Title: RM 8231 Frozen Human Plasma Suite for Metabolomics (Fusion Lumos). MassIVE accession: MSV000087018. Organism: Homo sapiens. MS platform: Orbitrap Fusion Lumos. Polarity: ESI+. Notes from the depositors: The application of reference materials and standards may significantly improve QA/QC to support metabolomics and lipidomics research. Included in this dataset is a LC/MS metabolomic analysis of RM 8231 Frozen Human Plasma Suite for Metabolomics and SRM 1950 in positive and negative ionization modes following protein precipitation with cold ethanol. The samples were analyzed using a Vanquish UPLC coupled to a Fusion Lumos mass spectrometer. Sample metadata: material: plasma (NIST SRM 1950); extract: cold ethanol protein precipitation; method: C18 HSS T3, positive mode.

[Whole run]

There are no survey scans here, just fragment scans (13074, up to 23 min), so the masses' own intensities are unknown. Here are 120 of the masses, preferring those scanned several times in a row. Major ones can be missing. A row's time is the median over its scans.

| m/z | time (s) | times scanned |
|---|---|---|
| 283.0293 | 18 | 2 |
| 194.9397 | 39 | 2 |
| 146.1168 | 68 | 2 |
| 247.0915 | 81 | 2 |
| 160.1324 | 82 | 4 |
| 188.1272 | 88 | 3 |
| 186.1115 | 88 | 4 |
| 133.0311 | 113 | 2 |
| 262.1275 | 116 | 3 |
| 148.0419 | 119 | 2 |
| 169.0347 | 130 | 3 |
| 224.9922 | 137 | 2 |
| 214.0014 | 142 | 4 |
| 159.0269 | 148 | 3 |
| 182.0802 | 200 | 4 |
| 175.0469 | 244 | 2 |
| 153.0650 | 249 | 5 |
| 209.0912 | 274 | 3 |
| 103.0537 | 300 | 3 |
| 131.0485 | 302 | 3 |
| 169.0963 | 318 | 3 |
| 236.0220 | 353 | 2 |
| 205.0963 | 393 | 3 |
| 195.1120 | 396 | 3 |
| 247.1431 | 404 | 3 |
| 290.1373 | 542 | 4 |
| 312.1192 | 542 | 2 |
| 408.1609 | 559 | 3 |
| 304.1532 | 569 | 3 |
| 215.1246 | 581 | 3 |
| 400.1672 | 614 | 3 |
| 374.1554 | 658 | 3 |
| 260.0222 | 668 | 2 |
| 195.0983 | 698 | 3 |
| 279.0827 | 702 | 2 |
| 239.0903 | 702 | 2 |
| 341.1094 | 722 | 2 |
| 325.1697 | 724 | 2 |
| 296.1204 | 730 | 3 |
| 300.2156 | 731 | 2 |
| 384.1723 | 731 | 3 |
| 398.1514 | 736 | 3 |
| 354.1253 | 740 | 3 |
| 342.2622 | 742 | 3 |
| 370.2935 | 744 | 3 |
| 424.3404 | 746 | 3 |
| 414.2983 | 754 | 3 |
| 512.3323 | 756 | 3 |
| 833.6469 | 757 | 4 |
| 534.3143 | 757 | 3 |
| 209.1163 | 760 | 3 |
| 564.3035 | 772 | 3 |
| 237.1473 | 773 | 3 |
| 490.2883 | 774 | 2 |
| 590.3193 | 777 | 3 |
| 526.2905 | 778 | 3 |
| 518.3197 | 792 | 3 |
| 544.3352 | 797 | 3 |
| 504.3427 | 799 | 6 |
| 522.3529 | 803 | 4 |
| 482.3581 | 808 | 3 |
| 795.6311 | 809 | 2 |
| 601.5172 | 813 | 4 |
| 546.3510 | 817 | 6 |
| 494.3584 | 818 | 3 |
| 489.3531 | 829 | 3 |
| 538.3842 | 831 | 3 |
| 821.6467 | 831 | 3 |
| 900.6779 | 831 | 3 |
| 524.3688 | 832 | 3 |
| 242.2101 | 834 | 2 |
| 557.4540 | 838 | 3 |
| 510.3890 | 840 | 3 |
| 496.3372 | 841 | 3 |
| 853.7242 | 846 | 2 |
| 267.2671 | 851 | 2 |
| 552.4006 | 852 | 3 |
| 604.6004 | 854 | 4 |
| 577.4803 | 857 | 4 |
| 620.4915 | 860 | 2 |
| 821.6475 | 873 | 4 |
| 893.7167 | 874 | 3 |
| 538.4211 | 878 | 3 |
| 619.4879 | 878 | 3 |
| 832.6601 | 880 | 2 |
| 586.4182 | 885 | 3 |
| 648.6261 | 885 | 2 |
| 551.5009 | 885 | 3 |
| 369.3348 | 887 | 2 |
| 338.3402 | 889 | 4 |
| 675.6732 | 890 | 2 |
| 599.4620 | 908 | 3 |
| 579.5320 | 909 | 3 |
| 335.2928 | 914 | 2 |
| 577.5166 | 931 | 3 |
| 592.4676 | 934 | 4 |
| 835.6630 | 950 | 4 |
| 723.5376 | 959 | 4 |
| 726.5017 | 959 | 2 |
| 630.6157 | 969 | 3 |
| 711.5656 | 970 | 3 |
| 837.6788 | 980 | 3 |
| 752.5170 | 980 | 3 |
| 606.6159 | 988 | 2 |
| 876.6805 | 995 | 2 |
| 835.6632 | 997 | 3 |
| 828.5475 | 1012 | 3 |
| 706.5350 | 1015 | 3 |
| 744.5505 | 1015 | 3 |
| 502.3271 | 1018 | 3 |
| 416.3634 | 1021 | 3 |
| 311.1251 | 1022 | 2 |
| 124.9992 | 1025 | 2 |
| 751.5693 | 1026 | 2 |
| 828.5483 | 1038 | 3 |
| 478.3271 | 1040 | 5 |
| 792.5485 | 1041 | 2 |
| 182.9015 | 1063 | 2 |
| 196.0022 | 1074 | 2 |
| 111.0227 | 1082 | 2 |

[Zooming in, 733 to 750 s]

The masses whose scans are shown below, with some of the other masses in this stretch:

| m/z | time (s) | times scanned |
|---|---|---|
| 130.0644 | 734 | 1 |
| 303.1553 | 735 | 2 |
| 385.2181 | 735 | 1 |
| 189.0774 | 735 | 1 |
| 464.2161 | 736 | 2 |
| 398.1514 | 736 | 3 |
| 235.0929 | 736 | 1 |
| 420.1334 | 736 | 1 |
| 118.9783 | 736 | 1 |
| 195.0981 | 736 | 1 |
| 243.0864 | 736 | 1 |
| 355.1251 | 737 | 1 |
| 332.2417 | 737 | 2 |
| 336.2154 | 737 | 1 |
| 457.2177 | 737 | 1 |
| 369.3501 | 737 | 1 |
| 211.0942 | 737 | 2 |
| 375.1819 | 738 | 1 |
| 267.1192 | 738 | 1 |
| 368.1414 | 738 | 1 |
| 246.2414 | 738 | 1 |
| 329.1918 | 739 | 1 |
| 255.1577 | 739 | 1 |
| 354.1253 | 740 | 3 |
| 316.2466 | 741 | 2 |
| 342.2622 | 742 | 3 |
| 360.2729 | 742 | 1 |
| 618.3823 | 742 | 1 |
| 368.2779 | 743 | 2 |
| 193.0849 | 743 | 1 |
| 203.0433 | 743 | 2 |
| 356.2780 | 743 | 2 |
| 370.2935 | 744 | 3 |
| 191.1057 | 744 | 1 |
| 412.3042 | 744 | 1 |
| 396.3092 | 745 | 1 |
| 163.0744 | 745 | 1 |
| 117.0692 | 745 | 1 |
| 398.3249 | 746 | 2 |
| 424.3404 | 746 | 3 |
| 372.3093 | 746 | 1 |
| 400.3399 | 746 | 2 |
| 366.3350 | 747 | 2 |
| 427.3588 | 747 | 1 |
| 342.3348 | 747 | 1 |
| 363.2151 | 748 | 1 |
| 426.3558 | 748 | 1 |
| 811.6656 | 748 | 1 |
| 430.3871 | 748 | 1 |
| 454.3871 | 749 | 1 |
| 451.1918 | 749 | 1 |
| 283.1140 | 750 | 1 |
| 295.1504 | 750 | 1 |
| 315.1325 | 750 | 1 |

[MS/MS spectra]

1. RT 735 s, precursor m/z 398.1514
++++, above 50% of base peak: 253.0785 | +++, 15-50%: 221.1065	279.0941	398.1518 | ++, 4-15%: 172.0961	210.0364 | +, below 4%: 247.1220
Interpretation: [M+H]+ of C21H23N3O3S, probably O=C(O)COCCN1CCN(C2=Nc3ccccc3Sc3ccccc32)CC1.
Peaks: m/z 172.0961 C8H14NO3+ | m/z 210.0364 C13H8NS+ (piece *C1=Nc2ccccc2Sc2ccccc21) | m/z 253.0785 C15H13N2S+ | m/z 398.1518 C21H24N3O3S+ precursor
Ranked candidates for C21H23N3O3S [M+H]+: O=C(O)COCCN1CCN(C2=Nc3ccccc3Sc3ccccc32)CC1 0.75 | other 0.25

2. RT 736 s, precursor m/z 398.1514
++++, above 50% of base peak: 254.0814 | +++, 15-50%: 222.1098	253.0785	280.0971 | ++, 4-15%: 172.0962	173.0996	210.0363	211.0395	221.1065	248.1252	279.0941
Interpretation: [M+H]+ of C21H23N3O3S; best candidate, uncertain: O=C(O)COCCN1CCN(C2=Nc3ccccc3Sc3ccccc32)CC1. Class: Benzothiazepines.
Peaks: m/z 172.0962 C8H14NO3+ | m/z 210.0363 C13H8NS+ | m/z 253.0785 C15H13N2S+ | m/z 254.0814 C18H10N2+•
Ranked candidates for C21H23N3O3S [M+H]+: O=C(O)COCCN1CCN(C2=Nc3ccccc3Sc3ccccc32)CC1 0.70 | other 0.30

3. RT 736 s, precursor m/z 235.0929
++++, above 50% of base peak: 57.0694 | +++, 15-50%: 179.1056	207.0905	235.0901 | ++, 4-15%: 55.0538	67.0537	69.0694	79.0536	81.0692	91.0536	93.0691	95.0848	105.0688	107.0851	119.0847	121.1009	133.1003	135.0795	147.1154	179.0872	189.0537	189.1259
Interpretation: Best ion formula, uncertain: C11H16NaO4+.
Peaks: m/z 55.0538 C4H7+ | m/z 57.0694 C4H9+ | m/z 67.0537 C5H7+ | m/z 69.0694 C5H9+ | m/z 79.0536 C6H7+ | m/z 81.0692 C6H9+ | m/z 91.0536 C7H7+ | m/z 93.0691 C7H9+ | m/z 95.0848 C7H11+ | m/z 105.0688 C8H9+ | m/z 107.0851 C8H11+ | m/z 119.0847 C9H11+ | m/z 121.1009 C9H13+ | m/z 133.1003 C10H13+ | m/z 135.0795 C9H11O+ | m/z 235.0901 C11H16NaO4+ precursor

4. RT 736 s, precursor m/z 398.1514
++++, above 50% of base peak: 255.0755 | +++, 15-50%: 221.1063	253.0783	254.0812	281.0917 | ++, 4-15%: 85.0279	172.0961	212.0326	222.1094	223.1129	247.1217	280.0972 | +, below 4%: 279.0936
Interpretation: Composition C21H24N3O3S+; not identified further.

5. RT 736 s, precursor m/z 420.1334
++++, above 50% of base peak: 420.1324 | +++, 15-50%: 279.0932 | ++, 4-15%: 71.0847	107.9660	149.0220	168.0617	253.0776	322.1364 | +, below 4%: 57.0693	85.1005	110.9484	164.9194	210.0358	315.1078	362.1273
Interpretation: Elutes with scan 1, and together they fit one molecule, C21H23N3O3S, as [M+H]+ there and [M+Na]+ here. [M+Na]+ of C21H23N3O3S; best candidate, uncertain: O=C(O)COCCN1CCN(C2=Nc3ccccc3Sc3ccccc32)CC1. This ion alone may not settle the call.
Peaks: m/z 57.0693 C4H9+ | m/z 71.0847 C5H11+ | m/z 85.1005 C6H13+ | m/z 149.0220 C8H5O3+ | m/z 168.0617 C6H11NNaO3+ | m/z 210.0358 C13H8NS+ | m/z 253.0776 C15H13N2S+ | m/z 279.0932 C17H15N2S+ | m/z 315.1078 C18H16N2NaO2+ | m/z 362.1273 C19H21N3NaOS+ loss of C2H2O2 | m/z 420.1324 C21H23N3NaO3S+ precursor

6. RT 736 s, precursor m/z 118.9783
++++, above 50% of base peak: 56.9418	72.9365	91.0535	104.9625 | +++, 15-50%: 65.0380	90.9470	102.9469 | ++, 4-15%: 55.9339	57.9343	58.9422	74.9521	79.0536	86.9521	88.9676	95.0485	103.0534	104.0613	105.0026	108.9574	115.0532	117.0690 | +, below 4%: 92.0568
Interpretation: Reads as iron adduct ion (FeC2H7O2+).

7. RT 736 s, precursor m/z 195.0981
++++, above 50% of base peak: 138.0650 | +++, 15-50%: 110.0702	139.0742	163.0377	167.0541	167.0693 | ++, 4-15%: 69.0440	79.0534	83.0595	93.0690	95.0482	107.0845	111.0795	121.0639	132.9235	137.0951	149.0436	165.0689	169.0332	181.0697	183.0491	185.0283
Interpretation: Best ion formula, uncertain: C9H16NaO3+. Possibly formed in the source.
Peaks: m/z 79.0534 C6H7+ | m/z 93.0690 C7H9+ | m/z 95.0482 C6H7O+ | m/z 107.0845 C8H11+ | m/z 111.0795 C7H11O+ loss of C2H5NaO2 | m/z 121.0639 C8H9O+ | m/z 137.0951 C9H13O+ | m/z 139.0742 C8H11O2+

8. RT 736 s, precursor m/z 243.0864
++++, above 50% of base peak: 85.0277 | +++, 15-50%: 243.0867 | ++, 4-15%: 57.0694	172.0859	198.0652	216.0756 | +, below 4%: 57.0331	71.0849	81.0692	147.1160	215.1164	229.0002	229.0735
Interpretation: Likely lumichrome, Cc1cc2nc3[nH]c(=O)[nH]c(=O)c3nc2cc1C or a close isomer (C12H10N4O2, [M+H]+).
Peaks: m/z 85.0277 C4H5O2+ | m/z 172.0859 C10H10N3+ loss of C2HNO2 | m/z 198.0652 C11H8N3O+ loss of CH3NO | m/z 216.0756 C11H10N3O2+ loss of HCN | m/z 243.0867 C12H11N4O2+ precursor
Ranked candidates for C12H10N4O2 [M+H]+: lumichrome, Cc1cc2nc3[nH]c(=O)[nH]c(=O)c3nc2cc1C 0.46 | Cc1cc2nc3[nH]c(=O)c(=O)[nH]c3nc2cc1C 0.04 | 6,9-dimethyl-1H-benzo[g]pteridine-2,4-dione, Cc1ccc(C)c2nc3c(=O)[nH]c(=O)[nH]c3nc12 0.03 | other 0.47

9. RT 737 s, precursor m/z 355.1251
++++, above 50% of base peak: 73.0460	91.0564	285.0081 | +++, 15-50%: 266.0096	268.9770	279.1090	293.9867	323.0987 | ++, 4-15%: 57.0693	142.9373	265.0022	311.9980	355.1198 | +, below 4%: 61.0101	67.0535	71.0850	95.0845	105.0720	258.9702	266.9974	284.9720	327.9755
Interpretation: Best ion formula, uncertain: C17H20N2NaO5+. This ion alone may not settle the call. Some main peaks are unassigned, so the spectrum may be mixed.

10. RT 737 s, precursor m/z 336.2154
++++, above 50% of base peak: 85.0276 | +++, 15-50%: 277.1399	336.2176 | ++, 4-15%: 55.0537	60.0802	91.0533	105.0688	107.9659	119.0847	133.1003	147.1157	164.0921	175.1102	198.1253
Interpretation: Tentatively the lipid CAR 12:4 (C19H29NO4, [M+H]+).
Peaks: m/z 55.0537 C4H7+ | m/z 60.0802 C3H10N+ | m/z 85.0276 C4H5O2+ | m/z 91.0533 C7H7+ | m/z 105.0688 C8H9+ | m/z 119.0847 C9H11+ | m/z 133.1003 C10H13+ | m/z 147.1157 C11H15+ | m/z 175.1102 C12H15O+ | m/z 336.2176 C19H30NO4+ precursor

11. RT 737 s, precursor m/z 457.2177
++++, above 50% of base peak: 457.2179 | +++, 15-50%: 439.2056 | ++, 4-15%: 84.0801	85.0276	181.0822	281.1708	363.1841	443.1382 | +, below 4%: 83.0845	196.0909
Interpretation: Precursor loses H2O to 439.2056. Small ions: 85.0276 C4H5O2+, 84.0801 C5H10N+, 83.0845 C6H11+.

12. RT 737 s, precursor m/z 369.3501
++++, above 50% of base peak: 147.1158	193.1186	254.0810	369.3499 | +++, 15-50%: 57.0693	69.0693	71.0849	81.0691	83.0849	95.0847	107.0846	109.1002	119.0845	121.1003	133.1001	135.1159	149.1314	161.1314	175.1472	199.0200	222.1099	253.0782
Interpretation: C27H45+; most likely C27H48O2 as [M+H-2H2O]+. No structure assigned.
Peaks: m/z 57.0693 C4H9+ | m/z 69.0693 C5H9+ | m/z 71.0849 C5H11+ | m/z 81.0691 C6H9+ | m/z 83.0849 C6H11+ | m/z 95.0847 C7H11+ | m/z 107.0846 C8H11+ | m/z 109.1002 C8H13+ | m/z 119.0845 C9H11+ | m/z 121.1003 C9H13+ | m/z 133.1001 C10H13+ | m/z 135.1159 C10H15+ | m/z 147.1158 C11H15+ | m/z 149.1314 C11H17+ | m/z 161.1314 C12H17+ | m/z 175.1472 C13H19+ | m/z 369.3499 C27H45+ precursor

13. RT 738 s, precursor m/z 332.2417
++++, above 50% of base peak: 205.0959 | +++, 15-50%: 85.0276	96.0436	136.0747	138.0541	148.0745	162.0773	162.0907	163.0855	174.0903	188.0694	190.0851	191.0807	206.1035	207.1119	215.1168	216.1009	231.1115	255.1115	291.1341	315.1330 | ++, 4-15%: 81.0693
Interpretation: Composition C17H34NO5+; not identified further. A better scan would help confirm this.

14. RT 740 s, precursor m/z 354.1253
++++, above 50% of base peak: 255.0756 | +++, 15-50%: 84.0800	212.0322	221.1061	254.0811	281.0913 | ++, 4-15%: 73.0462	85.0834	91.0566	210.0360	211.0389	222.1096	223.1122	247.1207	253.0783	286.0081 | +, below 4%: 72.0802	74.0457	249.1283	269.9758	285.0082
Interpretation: Composition C19H20N3O2S+; not identified further. A better scan would help confirm this. Some main peaks are unassigned, so the spectrum may be mixed.

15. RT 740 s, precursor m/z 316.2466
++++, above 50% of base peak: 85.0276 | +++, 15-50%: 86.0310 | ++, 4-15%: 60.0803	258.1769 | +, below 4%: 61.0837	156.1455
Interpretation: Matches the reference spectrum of CAR 10:0: C17H33NO4, ion [M+H]+.
Peaks: m/z 60.0803 C3H10N+ | m/z 85.0276 C4H5O2+

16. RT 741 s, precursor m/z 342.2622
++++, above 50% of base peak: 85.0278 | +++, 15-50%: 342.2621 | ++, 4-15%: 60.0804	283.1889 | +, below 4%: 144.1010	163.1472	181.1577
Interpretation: acylcarnitine; CAR 12:1; C19H35NO4; [M+H]+.
Peaks: m/z 60.0804 C3H10N+ | m/z 85.0278 C4H5O2+ | m/z 283.1889 C16H27O4+ loss of C3H9N | m/z 342.2621 C19H36NO4+ precursor

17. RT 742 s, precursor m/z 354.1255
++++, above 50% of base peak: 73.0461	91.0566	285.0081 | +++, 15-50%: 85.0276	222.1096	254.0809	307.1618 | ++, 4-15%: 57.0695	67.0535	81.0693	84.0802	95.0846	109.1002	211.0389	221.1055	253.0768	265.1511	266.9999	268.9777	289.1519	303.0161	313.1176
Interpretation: Composition C19H20N3O2S+; not identified further. A better scan would help confirm this. Some main peaks are unassigned, so the spectrum may be mixed.

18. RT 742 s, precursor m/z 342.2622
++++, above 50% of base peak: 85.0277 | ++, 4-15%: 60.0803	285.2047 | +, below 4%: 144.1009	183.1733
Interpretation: Composition C19H36NO4+; not identified further.
Peaks: m/z 60.0803 C3H10N+ | m/z 85.0277 C4H5O2+ | m/z 285.2047 C16H29O4+ loss of C3H7N

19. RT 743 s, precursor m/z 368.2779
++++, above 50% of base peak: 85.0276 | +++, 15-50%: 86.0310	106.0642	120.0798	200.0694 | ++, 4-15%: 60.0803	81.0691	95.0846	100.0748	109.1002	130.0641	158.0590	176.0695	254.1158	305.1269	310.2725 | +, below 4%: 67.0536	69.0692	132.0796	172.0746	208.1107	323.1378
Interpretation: Composition C21H38NO4+; not identified further.
Peaks: m/z 60.0803 C3H10N+ | m/z 81.0691 C6H9+ | m/z 85.0276 C4H5O2+ | m/z 95.0846 C7H11+ | m/z 100.0748 C5H10NO+ | m/z 106.0642 C7H8N+ | m/z 109.1002 C8H13+ | m/z 120.0798 C8H10N+ | m/z 130.0641 C9H8N+ | m/z 158.0590 C10H8NO+ | m/z 176.0695 C10H10NO2+ | m/z 310.2725 C19H36NO2+ loss of C2H2O2

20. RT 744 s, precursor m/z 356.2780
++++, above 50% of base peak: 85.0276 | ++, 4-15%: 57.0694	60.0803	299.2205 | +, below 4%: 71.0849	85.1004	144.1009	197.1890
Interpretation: Composition C20H38NO4+; not identified further.
Peaks: m/z 57.0694 C4H9+ | m/z 60.0803 C3H10N+ | m/z 85.0276 C4H5O2+

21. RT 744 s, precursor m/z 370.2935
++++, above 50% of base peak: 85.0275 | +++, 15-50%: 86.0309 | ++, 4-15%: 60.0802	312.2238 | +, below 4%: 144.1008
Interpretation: Lipid: CAR 14:1 (C21H39NO4, [M+H]+).
Peaks: m/z 60.0802 C3H10N+ | m/z 85.0275 C4H5O2+

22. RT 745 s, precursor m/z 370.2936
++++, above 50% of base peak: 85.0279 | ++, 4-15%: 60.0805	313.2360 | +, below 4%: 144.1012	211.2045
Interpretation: Composition C21H40NO4+; not identified further.
Peaks: m/z 60.0805 C3H10N+ | m/z 85.0279 C4H5O2+ | m/z 313.2360 C18H33O4+ loss of C3H7N

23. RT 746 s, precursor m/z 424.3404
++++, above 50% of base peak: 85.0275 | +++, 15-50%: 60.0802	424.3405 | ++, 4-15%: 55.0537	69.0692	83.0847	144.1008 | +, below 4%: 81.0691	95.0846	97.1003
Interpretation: Composition C25H46NO4+; not identified further.
Peaks: m/z 55.0537 C4H7+ | m/z 60.0802 C3H10N+ | m/z 69.0692 C5H9+ | m/z 83.0847 C6H11+ | m/z 85.0275 C4H5O2+ | m/z 144.1008 C7H14NO2+ | m/z 424.3405 C25H46NO4+ precursor

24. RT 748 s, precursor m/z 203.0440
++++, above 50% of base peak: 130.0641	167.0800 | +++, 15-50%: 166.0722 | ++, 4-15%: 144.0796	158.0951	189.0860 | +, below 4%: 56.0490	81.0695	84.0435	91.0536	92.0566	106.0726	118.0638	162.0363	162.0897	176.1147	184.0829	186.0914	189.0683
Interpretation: Not annotated.

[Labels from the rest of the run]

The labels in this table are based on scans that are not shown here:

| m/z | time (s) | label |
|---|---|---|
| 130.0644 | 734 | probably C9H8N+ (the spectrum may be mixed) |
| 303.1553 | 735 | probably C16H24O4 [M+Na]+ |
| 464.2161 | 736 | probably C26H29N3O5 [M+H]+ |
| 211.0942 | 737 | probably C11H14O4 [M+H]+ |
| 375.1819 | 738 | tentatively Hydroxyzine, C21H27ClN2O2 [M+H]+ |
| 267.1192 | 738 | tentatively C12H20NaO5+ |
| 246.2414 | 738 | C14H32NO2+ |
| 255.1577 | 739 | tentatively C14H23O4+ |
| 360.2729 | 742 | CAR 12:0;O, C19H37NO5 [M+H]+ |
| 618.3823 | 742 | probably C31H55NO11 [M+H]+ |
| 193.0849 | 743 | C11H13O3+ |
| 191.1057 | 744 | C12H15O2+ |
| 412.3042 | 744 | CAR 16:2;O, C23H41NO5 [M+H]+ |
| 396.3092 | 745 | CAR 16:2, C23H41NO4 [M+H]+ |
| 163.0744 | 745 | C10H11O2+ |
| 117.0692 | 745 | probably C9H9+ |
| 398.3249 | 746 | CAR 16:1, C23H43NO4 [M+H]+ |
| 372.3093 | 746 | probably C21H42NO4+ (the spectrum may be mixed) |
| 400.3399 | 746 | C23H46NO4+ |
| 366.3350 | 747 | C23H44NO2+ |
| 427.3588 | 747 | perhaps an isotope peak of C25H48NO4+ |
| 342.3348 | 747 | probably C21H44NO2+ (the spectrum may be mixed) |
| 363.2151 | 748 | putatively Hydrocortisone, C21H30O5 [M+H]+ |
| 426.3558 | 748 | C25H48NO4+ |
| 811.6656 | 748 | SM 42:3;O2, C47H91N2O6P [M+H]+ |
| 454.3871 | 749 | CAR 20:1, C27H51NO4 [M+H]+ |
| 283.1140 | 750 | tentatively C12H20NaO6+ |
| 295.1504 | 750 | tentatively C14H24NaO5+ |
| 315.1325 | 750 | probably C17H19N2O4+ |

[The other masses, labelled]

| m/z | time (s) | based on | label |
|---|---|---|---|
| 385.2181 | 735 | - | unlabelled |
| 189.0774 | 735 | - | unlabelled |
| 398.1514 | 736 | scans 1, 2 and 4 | likely O=C(O)COCCN1CCN(C2=Nc3ccccc3Sc3ccccc32)CC1, C21H23N3O3S [M+H]+ |
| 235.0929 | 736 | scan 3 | tentatively C11H16NaO4+ |
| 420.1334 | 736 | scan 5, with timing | probably [M+Na]+ of the molecule that gives 398.1514 (likely O=C(O)COCCN1CCN(C2=Nc3ccccc3Sc3ccccc32)CC1) |
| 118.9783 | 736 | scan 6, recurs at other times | probably an iron adduct ion (perhaps background, or a peak's tail) |
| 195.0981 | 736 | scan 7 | tentatively C9H16NaO3+ |
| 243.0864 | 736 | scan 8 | likely lumichrome or an isomer, C12H10N4O2 [M+H]+ |
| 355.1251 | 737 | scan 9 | tentatively C17H20N2NaO5+ (the spectrum may be mixed) |
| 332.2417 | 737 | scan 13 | probably C17H34NO5+ |
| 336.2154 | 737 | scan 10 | tentatively CAR 12:4, C19H29NO4 [M+H]+ |
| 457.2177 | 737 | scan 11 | unlabelled |
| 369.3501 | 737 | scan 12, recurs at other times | probably C27H48O2 [M+H-2H2O]+ (perhaps background, or a peak's tail) |
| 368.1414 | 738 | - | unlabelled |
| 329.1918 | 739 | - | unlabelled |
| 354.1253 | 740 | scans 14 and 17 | probably C19H20N3O2S+ (the spectrum may be mixed) |
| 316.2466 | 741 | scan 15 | putatively CAR 10:0, C17H33NO4 [M+H]+ |
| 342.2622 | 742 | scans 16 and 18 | CAR 12:1, C19H35NO4 [M+H]+ |
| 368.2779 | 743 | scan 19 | C21H38NO4+ |
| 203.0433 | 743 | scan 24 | unlabelled |
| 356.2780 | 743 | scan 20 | C20H38NO4+ |
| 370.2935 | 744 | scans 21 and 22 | CAR 14:1, C21H39NO4 [M+H]+ |
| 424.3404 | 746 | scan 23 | C25H46NO4+ |
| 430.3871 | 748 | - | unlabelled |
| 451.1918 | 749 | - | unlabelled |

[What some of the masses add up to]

- At 736 s, 2 masses probably come from one molecule, likely O=C(O)COCCN1CCN(C2=Nc3ccccc3Sc3ccccc32)CC1 (C21H23N3O3S): 398.1514 [M+H]+ and 420.1334 [M+Na]+.